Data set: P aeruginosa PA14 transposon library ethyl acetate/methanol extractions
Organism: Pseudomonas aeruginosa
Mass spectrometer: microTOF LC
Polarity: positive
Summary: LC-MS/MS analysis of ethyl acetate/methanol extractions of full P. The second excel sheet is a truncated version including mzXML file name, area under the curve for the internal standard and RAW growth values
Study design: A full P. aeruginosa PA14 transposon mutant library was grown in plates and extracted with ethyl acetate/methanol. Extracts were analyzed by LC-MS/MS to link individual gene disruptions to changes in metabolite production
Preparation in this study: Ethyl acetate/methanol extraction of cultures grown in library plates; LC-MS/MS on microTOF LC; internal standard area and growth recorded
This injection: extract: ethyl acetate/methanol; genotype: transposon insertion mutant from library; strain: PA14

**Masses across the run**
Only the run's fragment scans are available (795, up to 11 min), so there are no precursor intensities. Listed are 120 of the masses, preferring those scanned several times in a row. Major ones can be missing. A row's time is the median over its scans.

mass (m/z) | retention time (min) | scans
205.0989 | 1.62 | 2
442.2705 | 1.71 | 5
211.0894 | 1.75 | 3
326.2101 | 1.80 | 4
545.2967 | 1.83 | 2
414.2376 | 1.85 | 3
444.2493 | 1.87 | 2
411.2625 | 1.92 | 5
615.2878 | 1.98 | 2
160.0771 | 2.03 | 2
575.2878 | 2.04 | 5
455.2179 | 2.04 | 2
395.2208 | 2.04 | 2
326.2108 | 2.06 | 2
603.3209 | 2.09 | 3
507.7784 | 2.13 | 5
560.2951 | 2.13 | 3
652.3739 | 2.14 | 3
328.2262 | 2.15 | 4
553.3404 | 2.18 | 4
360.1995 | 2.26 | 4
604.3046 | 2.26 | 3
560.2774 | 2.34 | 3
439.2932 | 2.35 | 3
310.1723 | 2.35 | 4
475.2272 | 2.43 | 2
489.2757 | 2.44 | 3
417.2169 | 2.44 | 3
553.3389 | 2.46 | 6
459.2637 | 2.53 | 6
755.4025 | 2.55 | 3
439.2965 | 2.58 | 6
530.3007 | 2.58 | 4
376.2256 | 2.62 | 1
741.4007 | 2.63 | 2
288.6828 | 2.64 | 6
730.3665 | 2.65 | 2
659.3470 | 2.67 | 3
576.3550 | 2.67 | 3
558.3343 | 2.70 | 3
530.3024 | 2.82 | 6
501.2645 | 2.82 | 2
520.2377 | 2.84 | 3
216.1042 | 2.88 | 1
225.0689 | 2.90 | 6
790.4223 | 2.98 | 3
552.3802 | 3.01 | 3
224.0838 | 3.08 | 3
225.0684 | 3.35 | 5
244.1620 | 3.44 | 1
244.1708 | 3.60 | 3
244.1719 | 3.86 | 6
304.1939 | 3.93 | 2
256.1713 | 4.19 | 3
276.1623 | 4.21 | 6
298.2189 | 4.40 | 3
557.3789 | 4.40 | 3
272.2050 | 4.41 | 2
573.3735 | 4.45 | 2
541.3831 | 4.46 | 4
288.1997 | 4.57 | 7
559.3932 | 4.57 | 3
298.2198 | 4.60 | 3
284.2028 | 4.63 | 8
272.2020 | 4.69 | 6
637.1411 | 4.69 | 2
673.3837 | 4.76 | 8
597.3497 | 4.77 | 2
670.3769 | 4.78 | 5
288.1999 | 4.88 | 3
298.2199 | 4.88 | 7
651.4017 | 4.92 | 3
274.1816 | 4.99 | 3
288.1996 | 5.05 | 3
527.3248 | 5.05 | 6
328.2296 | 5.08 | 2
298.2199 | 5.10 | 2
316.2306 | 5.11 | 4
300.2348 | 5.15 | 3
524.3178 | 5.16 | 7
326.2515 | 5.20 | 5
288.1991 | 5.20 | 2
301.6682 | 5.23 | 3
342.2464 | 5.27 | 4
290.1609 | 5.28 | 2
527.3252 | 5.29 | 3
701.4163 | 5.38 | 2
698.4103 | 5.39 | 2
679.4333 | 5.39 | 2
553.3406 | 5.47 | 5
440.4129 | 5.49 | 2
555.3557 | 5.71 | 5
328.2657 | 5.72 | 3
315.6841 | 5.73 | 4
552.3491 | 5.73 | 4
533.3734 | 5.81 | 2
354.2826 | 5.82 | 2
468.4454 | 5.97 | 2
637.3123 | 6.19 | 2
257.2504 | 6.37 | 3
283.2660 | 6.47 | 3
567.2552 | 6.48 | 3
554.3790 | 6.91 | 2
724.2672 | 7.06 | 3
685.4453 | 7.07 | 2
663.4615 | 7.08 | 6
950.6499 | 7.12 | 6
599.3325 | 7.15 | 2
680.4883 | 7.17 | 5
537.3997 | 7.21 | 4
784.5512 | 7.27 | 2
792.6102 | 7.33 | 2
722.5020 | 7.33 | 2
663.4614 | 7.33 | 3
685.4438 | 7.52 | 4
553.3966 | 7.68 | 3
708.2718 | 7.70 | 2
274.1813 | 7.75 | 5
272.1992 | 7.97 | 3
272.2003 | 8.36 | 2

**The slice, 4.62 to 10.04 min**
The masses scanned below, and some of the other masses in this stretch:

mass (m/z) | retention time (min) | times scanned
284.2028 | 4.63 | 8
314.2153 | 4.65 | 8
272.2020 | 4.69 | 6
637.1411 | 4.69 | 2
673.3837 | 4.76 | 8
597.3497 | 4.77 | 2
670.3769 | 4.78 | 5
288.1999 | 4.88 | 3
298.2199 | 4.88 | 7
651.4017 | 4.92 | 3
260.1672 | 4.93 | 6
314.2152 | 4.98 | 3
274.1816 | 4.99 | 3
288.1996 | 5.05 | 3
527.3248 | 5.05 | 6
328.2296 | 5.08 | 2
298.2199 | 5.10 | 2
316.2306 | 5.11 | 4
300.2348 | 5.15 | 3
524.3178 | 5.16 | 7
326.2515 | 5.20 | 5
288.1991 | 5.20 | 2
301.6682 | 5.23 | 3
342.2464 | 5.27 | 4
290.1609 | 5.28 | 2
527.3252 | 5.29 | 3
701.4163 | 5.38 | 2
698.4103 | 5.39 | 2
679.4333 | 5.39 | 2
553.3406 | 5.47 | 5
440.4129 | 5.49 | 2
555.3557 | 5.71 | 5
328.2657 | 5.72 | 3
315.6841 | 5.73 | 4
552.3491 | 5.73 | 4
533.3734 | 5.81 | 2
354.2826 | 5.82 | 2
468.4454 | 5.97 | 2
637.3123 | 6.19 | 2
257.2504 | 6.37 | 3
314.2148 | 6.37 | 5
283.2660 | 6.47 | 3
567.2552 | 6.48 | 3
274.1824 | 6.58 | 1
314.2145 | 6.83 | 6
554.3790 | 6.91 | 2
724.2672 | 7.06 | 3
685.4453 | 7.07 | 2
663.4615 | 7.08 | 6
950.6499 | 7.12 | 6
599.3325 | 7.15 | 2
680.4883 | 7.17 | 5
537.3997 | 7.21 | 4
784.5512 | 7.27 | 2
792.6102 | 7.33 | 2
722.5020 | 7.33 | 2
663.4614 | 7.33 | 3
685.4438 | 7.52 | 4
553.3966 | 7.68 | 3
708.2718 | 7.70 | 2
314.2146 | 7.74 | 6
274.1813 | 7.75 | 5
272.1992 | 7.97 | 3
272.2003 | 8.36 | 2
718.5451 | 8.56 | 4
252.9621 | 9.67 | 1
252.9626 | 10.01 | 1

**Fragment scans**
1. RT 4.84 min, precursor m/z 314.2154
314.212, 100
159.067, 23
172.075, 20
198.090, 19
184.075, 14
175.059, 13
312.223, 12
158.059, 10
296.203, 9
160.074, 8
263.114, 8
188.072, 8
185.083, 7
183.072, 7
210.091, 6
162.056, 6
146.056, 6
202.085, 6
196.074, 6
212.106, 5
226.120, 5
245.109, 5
Reads as calcium adduct ion (CaC17H33NNa+). Estimated probability 0.54.

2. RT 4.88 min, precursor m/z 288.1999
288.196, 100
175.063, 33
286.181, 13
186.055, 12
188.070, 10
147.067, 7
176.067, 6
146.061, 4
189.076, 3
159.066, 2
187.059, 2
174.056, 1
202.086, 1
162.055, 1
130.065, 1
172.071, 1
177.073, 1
Reads as calcium adduct ion (CaC17H30N+). Estimated probability 0.56.

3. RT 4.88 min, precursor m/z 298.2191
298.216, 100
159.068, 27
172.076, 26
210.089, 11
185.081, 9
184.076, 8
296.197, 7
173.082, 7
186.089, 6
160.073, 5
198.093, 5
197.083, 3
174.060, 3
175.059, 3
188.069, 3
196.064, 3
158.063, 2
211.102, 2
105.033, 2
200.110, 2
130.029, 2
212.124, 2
Ion C20H28NO+, likely [M+H]+ of C20H27NO; structure open. Estimated probability 0.89. Class: Quinolines and derivatives.
Peaks: m/z 105.033 C7H5O+; m/z 172.076 C11H10NO+; m/z 184.076 C12H10NO+; m/z 198.093 C13H12NO+; m/z 298.216 precursor
Possible structures for C20H27NO [M+H]+ (probability): 2-[(E)-undec-1-enyl]-1H-quinolin-4-one, CCCCCCCCCC=Cc1cc(O)c2ccccc2n1 46%; 2-[(E)-dec-1-enyl]-1-methylquinolin-4-one, CCCCCCCCC=Cc1cc(=O)c2ccccc2n1C 5%; something else 49%

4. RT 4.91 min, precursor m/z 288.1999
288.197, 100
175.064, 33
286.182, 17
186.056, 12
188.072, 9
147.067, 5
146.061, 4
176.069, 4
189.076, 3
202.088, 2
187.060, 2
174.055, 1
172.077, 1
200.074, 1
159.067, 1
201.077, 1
Reads as calcium adduct ion (CaC17H30N+). Estimated probability 0.56.

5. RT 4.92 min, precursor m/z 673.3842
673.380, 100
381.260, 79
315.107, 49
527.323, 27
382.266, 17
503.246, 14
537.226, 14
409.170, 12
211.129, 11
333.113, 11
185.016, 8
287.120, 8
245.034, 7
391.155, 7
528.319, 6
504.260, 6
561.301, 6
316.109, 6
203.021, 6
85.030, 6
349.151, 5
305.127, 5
Tentatively Rha-Rha-C10-C10, CCCCCCCC(CC(=O)O)OC(=O)CC(CCCCCCC)OC1OC(C)C(O)C(O)C1OC1OC(C)C(O)C(O)C1O or a related isomer (C32H58O13, [M+Na]+). Estimated probability 0.62. Class: Fatty Acyls.
Peaks: m/z 85.030 C4H5O2+; m/z 203.021 C7H7O7+; m/z 211.129 C10H20NaO3+; m/z 349.151 C15H25O9+; m/z 673.380 precursor

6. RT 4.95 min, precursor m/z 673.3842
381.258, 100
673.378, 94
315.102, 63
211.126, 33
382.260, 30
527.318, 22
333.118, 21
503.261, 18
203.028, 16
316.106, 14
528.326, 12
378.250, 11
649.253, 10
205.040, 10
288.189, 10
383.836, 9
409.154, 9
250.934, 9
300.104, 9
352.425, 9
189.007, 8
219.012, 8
Tentatively Rha-Rha-C10-C10, CCCCCCCC(CC(=O)O)OC(=O)CC(CCCCCCC)OC1OC(C)C(O)C(O)C1OC1OC(C)C(O)C(O)C1O or a related isomer (C32H58O13, [M+Na]+). Estimated probability 0.61. Class: Fatty Acyls. This scan alone may not settle the call.
Peaks: m/z 381.258 C20H38NaO5+; m/z 527.318 C26H48NaO9+; m/z 673.378 precursor

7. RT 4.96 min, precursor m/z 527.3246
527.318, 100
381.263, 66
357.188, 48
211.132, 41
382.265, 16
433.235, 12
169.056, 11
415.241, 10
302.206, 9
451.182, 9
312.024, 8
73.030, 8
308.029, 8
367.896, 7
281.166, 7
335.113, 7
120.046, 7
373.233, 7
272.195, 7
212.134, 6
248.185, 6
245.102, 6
Tentatively Rha-C10-C10, CCCCCCCC(CC(=O)O)OC(=O)CC(CCCCCCC)OC1OC(C)C(O)C(O)C1O or a related isomer (C26H48O9, [M+Na]+). This scan alone may not settle the call. Estimated probability 0.64.
Peaks: m/z 73.030 C3H5O2+; m/z 373.233 C23H33O4+; m/z 527.318 precursor

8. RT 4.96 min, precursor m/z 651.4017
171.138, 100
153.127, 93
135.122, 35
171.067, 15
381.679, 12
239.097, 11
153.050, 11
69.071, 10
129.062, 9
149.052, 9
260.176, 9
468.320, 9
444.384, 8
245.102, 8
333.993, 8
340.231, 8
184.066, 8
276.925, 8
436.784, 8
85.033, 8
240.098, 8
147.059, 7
Ion C32H59O13+, likely [M+H]+ of C32H58O13; structure open. Estimated probability 0.93. Class: Fatty Acyls. This scan alone may not settle the call.
Peaks: m/z 69.071 C5H9+; m/z 153.127 C10H17O+; m/z 171.138 C10H19O2+; m/z 245.102 C11H17O6+
Possible structures for C32H58O13 [M+H]+ (probability): Rha-Rha-C10-C10, CCCCCCCC(CC(=O)O)OC(=O)CC(CCCCCCC)OC1OC(C)C(O)C(O)C1OC1OC(C)C(O)C(O)C1O 45%; CCCCCCCC(CC(=O)O)OC(=O)CC(CCCCCCC)OC1OC(C)C(O)C(OC2OC(C)C(O)C(O)C2O)C1O 8%; something else 47%

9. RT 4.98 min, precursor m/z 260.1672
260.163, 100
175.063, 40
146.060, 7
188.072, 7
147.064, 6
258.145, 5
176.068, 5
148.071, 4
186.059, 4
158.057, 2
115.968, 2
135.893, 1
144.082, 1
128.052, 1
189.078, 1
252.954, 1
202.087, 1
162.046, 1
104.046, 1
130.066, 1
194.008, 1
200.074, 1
Best ion formula, uncertain: C16H22NO2+. This scan alone may not settle the call. Estimated probability 0.69.
Peaks: m/z 146.060 C9H8NO+; m/z 188.072 C11H10NO2+ loss of C5H12; m/z 260.163 precursor
Possible structures for C16H21NO2 [M+H]+ (probability): 2-heptyl-3-hydroxy-4(1H)-Quinolone, CCCCCCCc1nc2ccccc2c(O)c1O 12%; something else 88%

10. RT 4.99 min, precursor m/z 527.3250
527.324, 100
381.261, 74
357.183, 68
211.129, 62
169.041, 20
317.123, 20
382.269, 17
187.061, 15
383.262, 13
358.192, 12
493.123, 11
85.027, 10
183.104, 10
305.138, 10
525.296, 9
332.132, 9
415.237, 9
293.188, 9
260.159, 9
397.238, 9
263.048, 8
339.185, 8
Tentatively Rha-C10-C10, CCCCCCCC(CC(=O)O)OC(=O)CC(CCCCCCC)OC1OC(C)C(O)C(O)C1O or a related isomer (C26H48O9, [M+Na]+). This scan alone may not settle the call. Estimated probability 0.65.
Peaks: m/z 183.104 C10H15O3+; m/z 187.061 C8H11O5+; m/z 211.129 C10H20NaO3+; m/z 381.261 C20H38NaO5+; m/z 415.237 C21H35O8+; m/z 527.324 precursor

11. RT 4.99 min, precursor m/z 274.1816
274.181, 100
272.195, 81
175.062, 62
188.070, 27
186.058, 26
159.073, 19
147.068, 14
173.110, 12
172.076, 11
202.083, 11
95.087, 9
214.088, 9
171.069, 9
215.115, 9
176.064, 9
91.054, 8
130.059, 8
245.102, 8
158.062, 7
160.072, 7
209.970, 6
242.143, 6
Best ion formula, uncertain: C17H24NO2+.

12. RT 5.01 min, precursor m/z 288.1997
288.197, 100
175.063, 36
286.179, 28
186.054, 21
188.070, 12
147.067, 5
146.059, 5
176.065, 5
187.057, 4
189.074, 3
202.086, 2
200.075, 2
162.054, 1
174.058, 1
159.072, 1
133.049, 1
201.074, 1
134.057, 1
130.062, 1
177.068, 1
Reads as calcium adduct ion (CaC17H30N+). Estimated probability 0.56.

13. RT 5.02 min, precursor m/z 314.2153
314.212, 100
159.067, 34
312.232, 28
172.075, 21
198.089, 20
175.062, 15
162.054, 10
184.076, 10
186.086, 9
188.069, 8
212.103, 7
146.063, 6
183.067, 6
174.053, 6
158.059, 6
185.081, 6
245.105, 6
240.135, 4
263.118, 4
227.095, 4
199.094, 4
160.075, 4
Best ion formula, uncertain: C20H28NO2+. Estimated probability 0.74.
Peaks: m/z 158.059 C10H8NO+; m/z 160.075 C10H10NO+; m/z 162.054 C9H8NO2+; m/z 172.075 C11H10NO+; m/z 174.053 C10H8NO2+; m/z 184.076 C12H10NO+; m/z 188.069 C11H10NO2+; m/z 314.212 precursor
Possible structures for C20H27NO2 [M+H]+ (probability): 1-hydroxy-2-[(Z)-undec-4-enyl]quinolin-4-one, CCCCCCC=CCCCc1cc(=O)c2ccccc2n1O 7%; 1-methoxy-3-methyl-2-[(E)-non-2-enyl]quinolin-4-one, CCCCCCC=CCc1c(C)c(=O)c2ccccc2n1OC 5%; something else 88%

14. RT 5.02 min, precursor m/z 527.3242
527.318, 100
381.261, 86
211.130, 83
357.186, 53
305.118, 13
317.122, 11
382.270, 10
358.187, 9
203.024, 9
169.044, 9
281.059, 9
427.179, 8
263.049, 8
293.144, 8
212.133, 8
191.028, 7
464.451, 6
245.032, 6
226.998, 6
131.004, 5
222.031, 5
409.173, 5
Likely Rha-C10-C10, CCCCCCCC(CC(=O)O)OC(=O)CC(CCCCCCC)OC1OC(C)C(O)C(O)C1O or a close isomer (C26H48O9, [M+Na]+). Estimated probability 0.75. Class: Fatty Acyls.
Peaks: m/z 305.118 C11H22NaO8+; m/z 357.186 C16H30NaO7+; m/z 381.261 C20H38NaO5+; m/z 527.318 precursor

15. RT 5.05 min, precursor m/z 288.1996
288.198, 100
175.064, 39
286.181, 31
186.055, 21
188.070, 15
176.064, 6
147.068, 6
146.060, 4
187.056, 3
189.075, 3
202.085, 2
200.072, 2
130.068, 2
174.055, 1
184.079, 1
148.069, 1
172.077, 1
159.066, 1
Reads as calcium adduct ion (CaC17H30N+). Estimated probability 0.56.

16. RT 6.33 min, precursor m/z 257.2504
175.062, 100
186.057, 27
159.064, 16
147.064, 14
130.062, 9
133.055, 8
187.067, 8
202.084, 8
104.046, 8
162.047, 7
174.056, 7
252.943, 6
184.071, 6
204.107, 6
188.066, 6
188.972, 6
Best ion formula, uncertain: C16H33O2+. This scan alone may not settle the call. Some main peaks are unassigned, so the spectrum may be mixed.

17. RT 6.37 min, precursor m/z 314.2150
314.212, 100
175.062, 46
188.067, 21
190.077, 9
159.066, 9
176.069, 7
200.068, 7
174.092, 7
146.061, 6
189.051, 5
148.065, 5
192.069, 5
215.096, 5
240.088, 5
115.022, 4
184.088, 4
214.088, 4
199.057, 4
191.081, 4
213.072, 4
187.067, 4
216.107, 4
Best ion formula, uncertain: C20H28NO2+. This scan alone may not settle the call. Estimated probability 0.85.
Peaks: m/z 146.061 C9H8NO+; m/z 174.092 C11H12NO+; m/z 176.069 C10H10NO2+; m/z 200.068 C12H10NO2+; m/z 214.088 C13H12NO2+; m/z 314.212 precursor
Possible structures for C20H27NO2 [M+H]+ (probability): 1-hydroxy-2-[(Z)-undec-4-enyl]quinolin-4-one, CCCCCCC=CCCCc1cc(=O)c2ccccc2n1O 12%; something else 88%

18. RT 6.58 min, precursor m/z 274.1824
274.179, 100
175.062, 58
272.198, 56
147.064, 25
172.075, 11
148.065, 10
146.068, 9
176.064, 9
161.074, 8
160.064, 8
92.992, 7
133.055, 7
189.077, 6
Best ion formula, uncertain: C17H24NO2+. This scan alone may not settle the call.

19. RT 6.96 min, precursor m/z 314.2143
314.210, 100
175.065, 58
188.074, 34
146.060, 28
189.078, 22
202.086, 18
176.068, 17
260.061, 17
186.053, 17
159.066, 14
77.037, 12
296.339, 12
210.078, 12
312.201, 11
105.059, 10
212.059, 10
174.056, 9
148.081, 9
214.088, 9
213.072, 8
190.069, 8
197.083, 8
Best ion formula, uncertain: C20H28NO2+.

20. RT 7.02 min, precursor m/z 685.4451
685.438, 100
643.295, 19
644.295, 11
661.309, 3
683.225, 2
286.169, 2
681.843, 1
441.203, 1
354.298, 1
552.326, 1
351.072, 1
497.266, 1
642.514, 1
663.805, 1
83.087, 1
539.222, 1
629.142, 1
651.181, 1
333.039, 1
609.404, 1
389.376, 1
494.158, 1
Ion formula C42H63NaO4P+; adduct and structure open. Another ion of the same compound would help confirm this.

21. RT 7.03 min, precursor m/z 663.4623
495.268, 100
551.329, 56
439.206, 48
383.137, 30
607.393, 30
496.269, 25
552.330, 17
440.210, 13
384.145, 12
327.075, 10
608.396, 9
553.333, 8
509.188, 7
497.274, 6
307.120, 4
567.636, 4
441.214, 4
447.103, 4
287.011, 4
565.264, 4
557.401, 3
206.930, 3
Likely Tris(2,4-di-tert-butylphenyl)phosphate, CC(C)(C)c1ccc(OP(=O)(Oc2ccc(C(C)(C)C)cc2C(C)(C)C)Oc2ccc(C(C)(C)C)cc2C(C)(C)C)c(C(C)(C)C)c1 (C42H63O4P, [M+H]+). Estimated probability 0.82.
Peaks: m/z 327.075 C18H16O4P+; m/z 383.137 C22H24O4P+; m/z 439.206 C26H32O4P+; m/z 495.268 C30H40O4P+; m/z 551.329 C34H48O4P+; m/z 607.393 C38H56O4P+ loss of C4H8
Possible structures for C42H63O4P [M+H]+ (probability): Tris(2,4-di-tert-butylphenyl)phosphate, CC(C)(C)c1ccc(OP(=O)(Oc2ccc(C(C)(C)C)cc2C(C)(C)C)Oc2ccc(C(C)(C)C)cc2C(C)(C)C)c(C(C)(C)C)c1 82%; something else 18%

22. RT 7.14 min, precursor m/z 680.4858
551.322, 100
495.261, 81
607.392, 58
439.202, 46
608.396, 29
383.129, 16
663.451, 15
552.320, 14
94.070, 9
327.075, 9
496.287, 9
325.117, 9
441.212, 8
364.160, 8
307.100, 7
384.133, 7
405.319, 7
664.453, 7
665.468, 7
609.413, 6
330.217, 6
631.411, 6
Tentatively Tris(2,4-di-tert-butylphenyl)phosphate, CC(C)(C)c1ccc(OP(=O)(Oc2ccc(C(C)(C)C)cc2C(C)(C)C)Oc2ccc(C(C)(C)C)cc2C(C)(C)C)c(C(C)(C)C)c1 (C42H63O4P, [M+NH4]+). Estimated probability 0.57.
Peaks: m/z 327.075 C18H16O4P+; m/z 330.217 C17H33NO3P+; m/z 405.319 C29H41O+; m/z 439.202 C26H32O4P+; m/z 495.261 C30H40O4P+; m/z 551.322 C34H48O4P+; m/z 552.320 C33H47NO4P+; m/z 607.392 C38H56O4P+ loss of C4H11N; m/z 609.413 C38H58O4P+ loss of C4H9N; m/z 663.451 C42H64O4P+ loss of NH3
Possible structures for C42H63O4P [M+NH4]+ (probability): Tris(2,4-di-tert-butylphenyl)phosphate, CC(C)(C)c1ccc(OP(=O)(Oc2ccc(C(C)(C)C)cc2C(C)(C)C)Oc2ccc(C(C)(C)C)cc2C(C)(C)C)c(C(C)(C)C)c1 57%; something else 43%

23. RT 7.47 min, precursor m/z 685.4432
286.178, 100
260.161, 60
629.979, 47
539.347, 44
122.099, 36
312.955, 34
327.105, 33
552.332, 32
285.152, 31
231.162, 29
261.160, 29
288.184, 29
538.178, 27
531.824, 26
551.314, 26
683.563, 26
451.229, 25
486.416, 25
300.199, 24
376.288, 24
Best ion formula, uncertain: C42H63NaO4P+. Another ion of the same compound would help confirm this.

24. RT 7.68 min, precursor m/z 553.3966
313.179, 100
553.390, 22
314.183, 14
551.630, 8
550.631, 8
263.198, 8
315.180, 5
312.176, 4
Ion C30H58NaO5S+, likely [M+Na]+ of C30H58O5S; structure open. Estimated probability 0.70.
Possible structures for C30H58O5S [M+Na]+ (probability): Didodecyl 3,3'-sulphinylbispropionate, CCCCCCCCCCCCOC(=O)CC[S+]([O-])CCC(=O)OCCCCCCCCCCCC 37%; something else 63%

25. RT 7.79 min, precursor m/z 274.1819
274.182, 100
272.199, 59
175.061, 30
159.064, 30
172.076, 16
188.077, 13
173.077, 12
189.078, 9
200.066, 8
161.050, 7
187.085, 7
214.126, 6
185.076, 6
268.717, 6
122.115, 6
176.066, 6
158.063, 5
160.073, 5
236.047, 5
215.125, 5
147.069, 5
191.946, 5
Reads as calcium adduct ion (CaC16H28N+). Estimated probability 0.73.

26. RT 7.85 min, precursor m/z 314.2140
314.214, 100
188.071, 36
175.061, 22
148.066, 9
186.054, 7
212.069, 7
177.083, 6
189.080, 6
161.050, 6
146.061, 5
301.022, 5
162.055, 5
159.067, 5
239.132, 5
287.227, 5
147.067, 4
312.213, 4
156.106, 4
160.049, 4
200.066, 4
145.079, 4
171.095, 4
Best ion formula, uncertain: C20H28NO2+. Estimated probability 0.59.
Peaks: m/z 146.061 C9H8NO+; m/z 162.055 C9H8NO2+; m/z 186.054 C11H8NO2+; m/z 188.071 C11H10NO2+; m/z 314.214 precursor
Possible structures for C20H27NO2 [M+H]+ (probability): 1-hydroxy-2-[(Z)-undec-4-enyl]quinolin-4-one, CCCCCCC=CCCCc1cc(=O)c2ccccc2n1O 37%; something else 63%

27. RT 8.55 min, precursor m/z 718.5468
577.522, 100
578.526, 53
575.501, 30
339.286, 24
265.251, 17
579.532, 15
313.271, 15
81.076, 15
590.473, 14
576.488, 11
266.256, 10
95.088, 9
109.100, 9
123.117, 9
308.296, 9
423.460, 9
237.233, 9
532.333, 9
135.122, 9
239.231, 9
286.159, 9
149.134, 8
Best ion formula, uncertain: C39H77NO8P+. Estimated probability 0.58.
Peaks: m/z 109.100 C8H13+; m/z 123.117 C9H15+; m/z 149.134 C11H17+; m/z 265.251 C18H33O+; m/z 308.296 C20H38NO+; m/z 313.271 C19H37O3+; m/z 339.286 C21H39O3+; m/z 423.460 C29H59O+; m/z 577.522 C37H69O4+; m/z 578.526 C33H73NO4P+

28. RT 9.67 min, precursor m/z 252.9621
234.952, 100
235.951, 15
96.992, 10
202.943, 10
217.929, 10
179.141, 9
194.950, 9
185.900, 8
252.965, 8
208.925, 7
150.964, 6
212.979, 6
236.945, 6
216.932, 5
Reads as inorganic or metal-containing ion. Estimated probability 0.80.

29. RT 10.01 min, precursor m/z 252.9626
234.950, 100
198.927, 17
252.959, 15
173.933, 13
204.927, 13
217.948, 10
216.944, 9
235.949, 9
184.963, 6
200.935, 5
Reads as inorganic or metal-containing ion. Estimated probability 0.80.

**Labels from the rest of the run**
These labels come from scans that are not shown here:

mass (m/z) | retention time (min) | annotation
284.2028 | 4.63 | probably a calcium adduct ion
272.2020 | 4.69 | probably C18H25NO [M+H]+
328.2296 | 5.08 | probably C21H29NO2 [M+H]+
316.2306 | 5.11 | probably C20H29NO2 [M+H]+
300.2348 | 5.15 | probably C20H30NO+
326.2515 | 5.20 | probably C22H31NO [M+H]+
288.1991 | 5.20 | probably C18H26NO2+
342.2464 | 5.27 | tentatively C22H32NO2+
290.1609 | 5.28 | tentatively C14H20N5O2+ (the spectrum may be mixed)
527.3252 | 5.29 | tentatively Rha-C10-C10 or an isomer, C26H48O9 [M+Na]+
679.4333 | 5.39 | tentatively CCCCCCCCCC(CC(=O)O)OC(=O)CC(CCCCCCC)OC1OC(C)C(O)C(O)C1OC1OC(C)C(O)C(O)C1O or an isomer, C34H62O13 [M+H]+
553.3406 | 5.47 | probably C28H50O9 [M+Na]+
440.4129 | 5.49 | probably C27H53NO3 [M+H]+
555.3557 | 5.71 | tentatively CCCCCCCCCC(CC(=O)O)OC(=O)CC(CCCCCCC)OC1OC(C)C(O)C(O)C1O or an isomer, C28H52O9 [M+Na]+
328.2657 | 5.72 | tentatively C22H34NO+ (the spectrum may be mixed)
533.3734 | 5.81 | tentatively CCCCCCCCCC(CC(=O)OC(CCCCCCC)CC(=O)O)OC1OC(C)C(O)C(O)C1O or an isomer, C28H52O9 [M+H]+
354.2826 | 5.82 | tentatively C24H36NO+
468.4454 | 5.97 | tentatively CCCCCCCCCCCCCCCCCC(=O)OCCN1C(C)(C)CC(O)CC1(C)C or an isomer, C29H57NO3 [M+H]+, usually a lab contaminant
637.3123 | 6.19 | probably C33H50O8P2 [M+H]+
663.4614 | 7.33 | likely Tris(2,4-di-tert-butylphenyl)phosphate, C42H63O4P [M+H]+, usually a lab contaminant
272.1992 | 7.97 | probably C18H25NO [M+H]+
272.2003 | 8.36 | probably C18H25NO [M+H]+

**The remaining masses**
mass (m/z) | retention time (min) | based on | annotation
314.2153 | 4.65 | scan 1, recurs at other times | probably a calcium adduct ion (perhaps background, or a peak's tail)
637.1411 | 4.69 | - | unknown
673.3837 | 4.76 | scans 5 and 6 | tentatively Rha-Rha-C10-C10 or an isomer, C32H58O13 [M+Na]+
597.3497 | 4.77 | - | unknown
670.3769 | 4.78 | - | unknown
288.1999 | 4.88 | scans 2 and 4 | probably a calcium adduct ion
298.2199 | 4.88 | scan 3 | probably C20H27NO [M+H]+
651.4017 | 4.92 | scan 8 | probably C32H58O13 [M+H]+
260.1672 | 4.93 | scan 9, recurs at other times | tentatively C16H22NO2+ (perhaps background, or a peak's tail)
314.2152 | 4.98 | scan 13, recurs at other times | tentatively C20H28NO2+ (perhaps background, or a peak's tail)
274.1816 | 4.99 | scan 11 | tentatively C17H24NO2+
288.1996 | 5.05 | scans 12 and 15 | probably a calcium adduct ion
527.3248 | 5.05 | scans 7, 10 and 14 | likely Rha-C10-C10 or an isomer, C26H48O9 [M+Na]+
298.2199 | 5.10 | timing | probably [M+H-H2O]+ of the molecule that gives 316.2306 (C20H29NO2)
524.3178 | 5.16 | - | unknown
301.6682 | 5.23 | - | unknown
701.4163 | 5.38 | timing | probably [M+Na]+ of the molecule that gives 679.4333 (C34H62O13)
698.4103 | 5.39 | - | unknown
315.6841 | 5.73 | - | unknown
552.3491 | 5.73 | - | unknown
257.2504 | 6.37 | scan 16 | tentatively C16H33O2+ (the spectrum may be mixed)
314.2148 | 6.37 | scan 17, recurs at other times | tentatively C20H28NO2+ (perhaps background, or a peak's tail)
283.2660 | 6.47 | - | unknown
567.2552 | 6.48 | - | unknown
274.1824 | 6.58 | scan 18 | tentatively C17H24NO2+
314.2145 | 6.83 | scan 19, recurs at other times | tentatively C20H28NO2+ (perhaps background, or a peak's tail)
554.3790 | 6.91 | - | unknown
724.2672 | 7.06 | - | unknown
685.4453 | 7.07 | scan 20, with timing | probably [M+Na]+ of the molecule that gives 663.4615 (likely Tris(2,4-di-tert-butylphenyl)phosphate), usually a lab contaminant
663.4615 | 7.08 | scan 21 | likely Tris(2,4-di-tert-butylphenyl)phosphate, C42H63O4P [M+H]+, usually a lab contaminant
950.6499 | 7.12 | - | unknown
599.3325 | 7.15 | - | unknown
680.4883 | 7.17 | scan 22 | tentatively Tris(2,4-di-tert-butylphenyl)phosphate, C42H63O4P [M+NH4]+, usually a lab contaminant
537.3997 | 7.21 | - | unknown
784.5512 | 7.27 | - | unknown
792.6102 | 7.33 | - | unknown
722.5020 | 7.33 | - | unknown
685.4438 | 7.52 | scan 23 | tentatively C42H63NaO4P+
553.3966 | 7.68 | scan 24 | probably C30H58O5S [M+Na]+
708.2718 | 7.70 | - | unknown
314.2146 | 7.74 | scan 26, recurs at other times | tentatively C20H28NO2+ (perhaps background, or a peak's tail)
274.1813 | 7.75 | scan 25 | probably a calcium adduct ion
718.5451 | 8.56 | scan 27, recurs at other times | tentatively C39H77NO8P+ (perhaps background, or a peak's tail)
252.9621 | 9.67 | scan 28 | probably an inorganic or metal-containing ion
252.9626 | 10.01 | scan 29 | probably an inorganic or metal-containing ion

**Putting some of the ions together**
- At 5.11 min, 2 masses probably come from one molecule, C20H29NO2: 316.2306 [M+H]+ and 298.2199 [M+H-H2O]+.
- At 5.39 min, 2 masses probably come from one molecule, tentatively CCCCCCCCCC(CC(=O)O)OC(=O)CC(CCCCCCC)OC1OC(C)C(O)C(O)C1OC1OC(C)C(O)C(O)C1O or an isomer (C34H62O13): 679.4333 [M+H]+ and 701.4163 [M+Na]+.
- At 7.08 min, 2 masses probably come from one molecule, likely Tris(2,4-di-tert-butylphenyl)phosphate (C42H63O4P), usually a lab contaminant: 663.4615 [M+H]+ and 685.4453 [M+Na]+.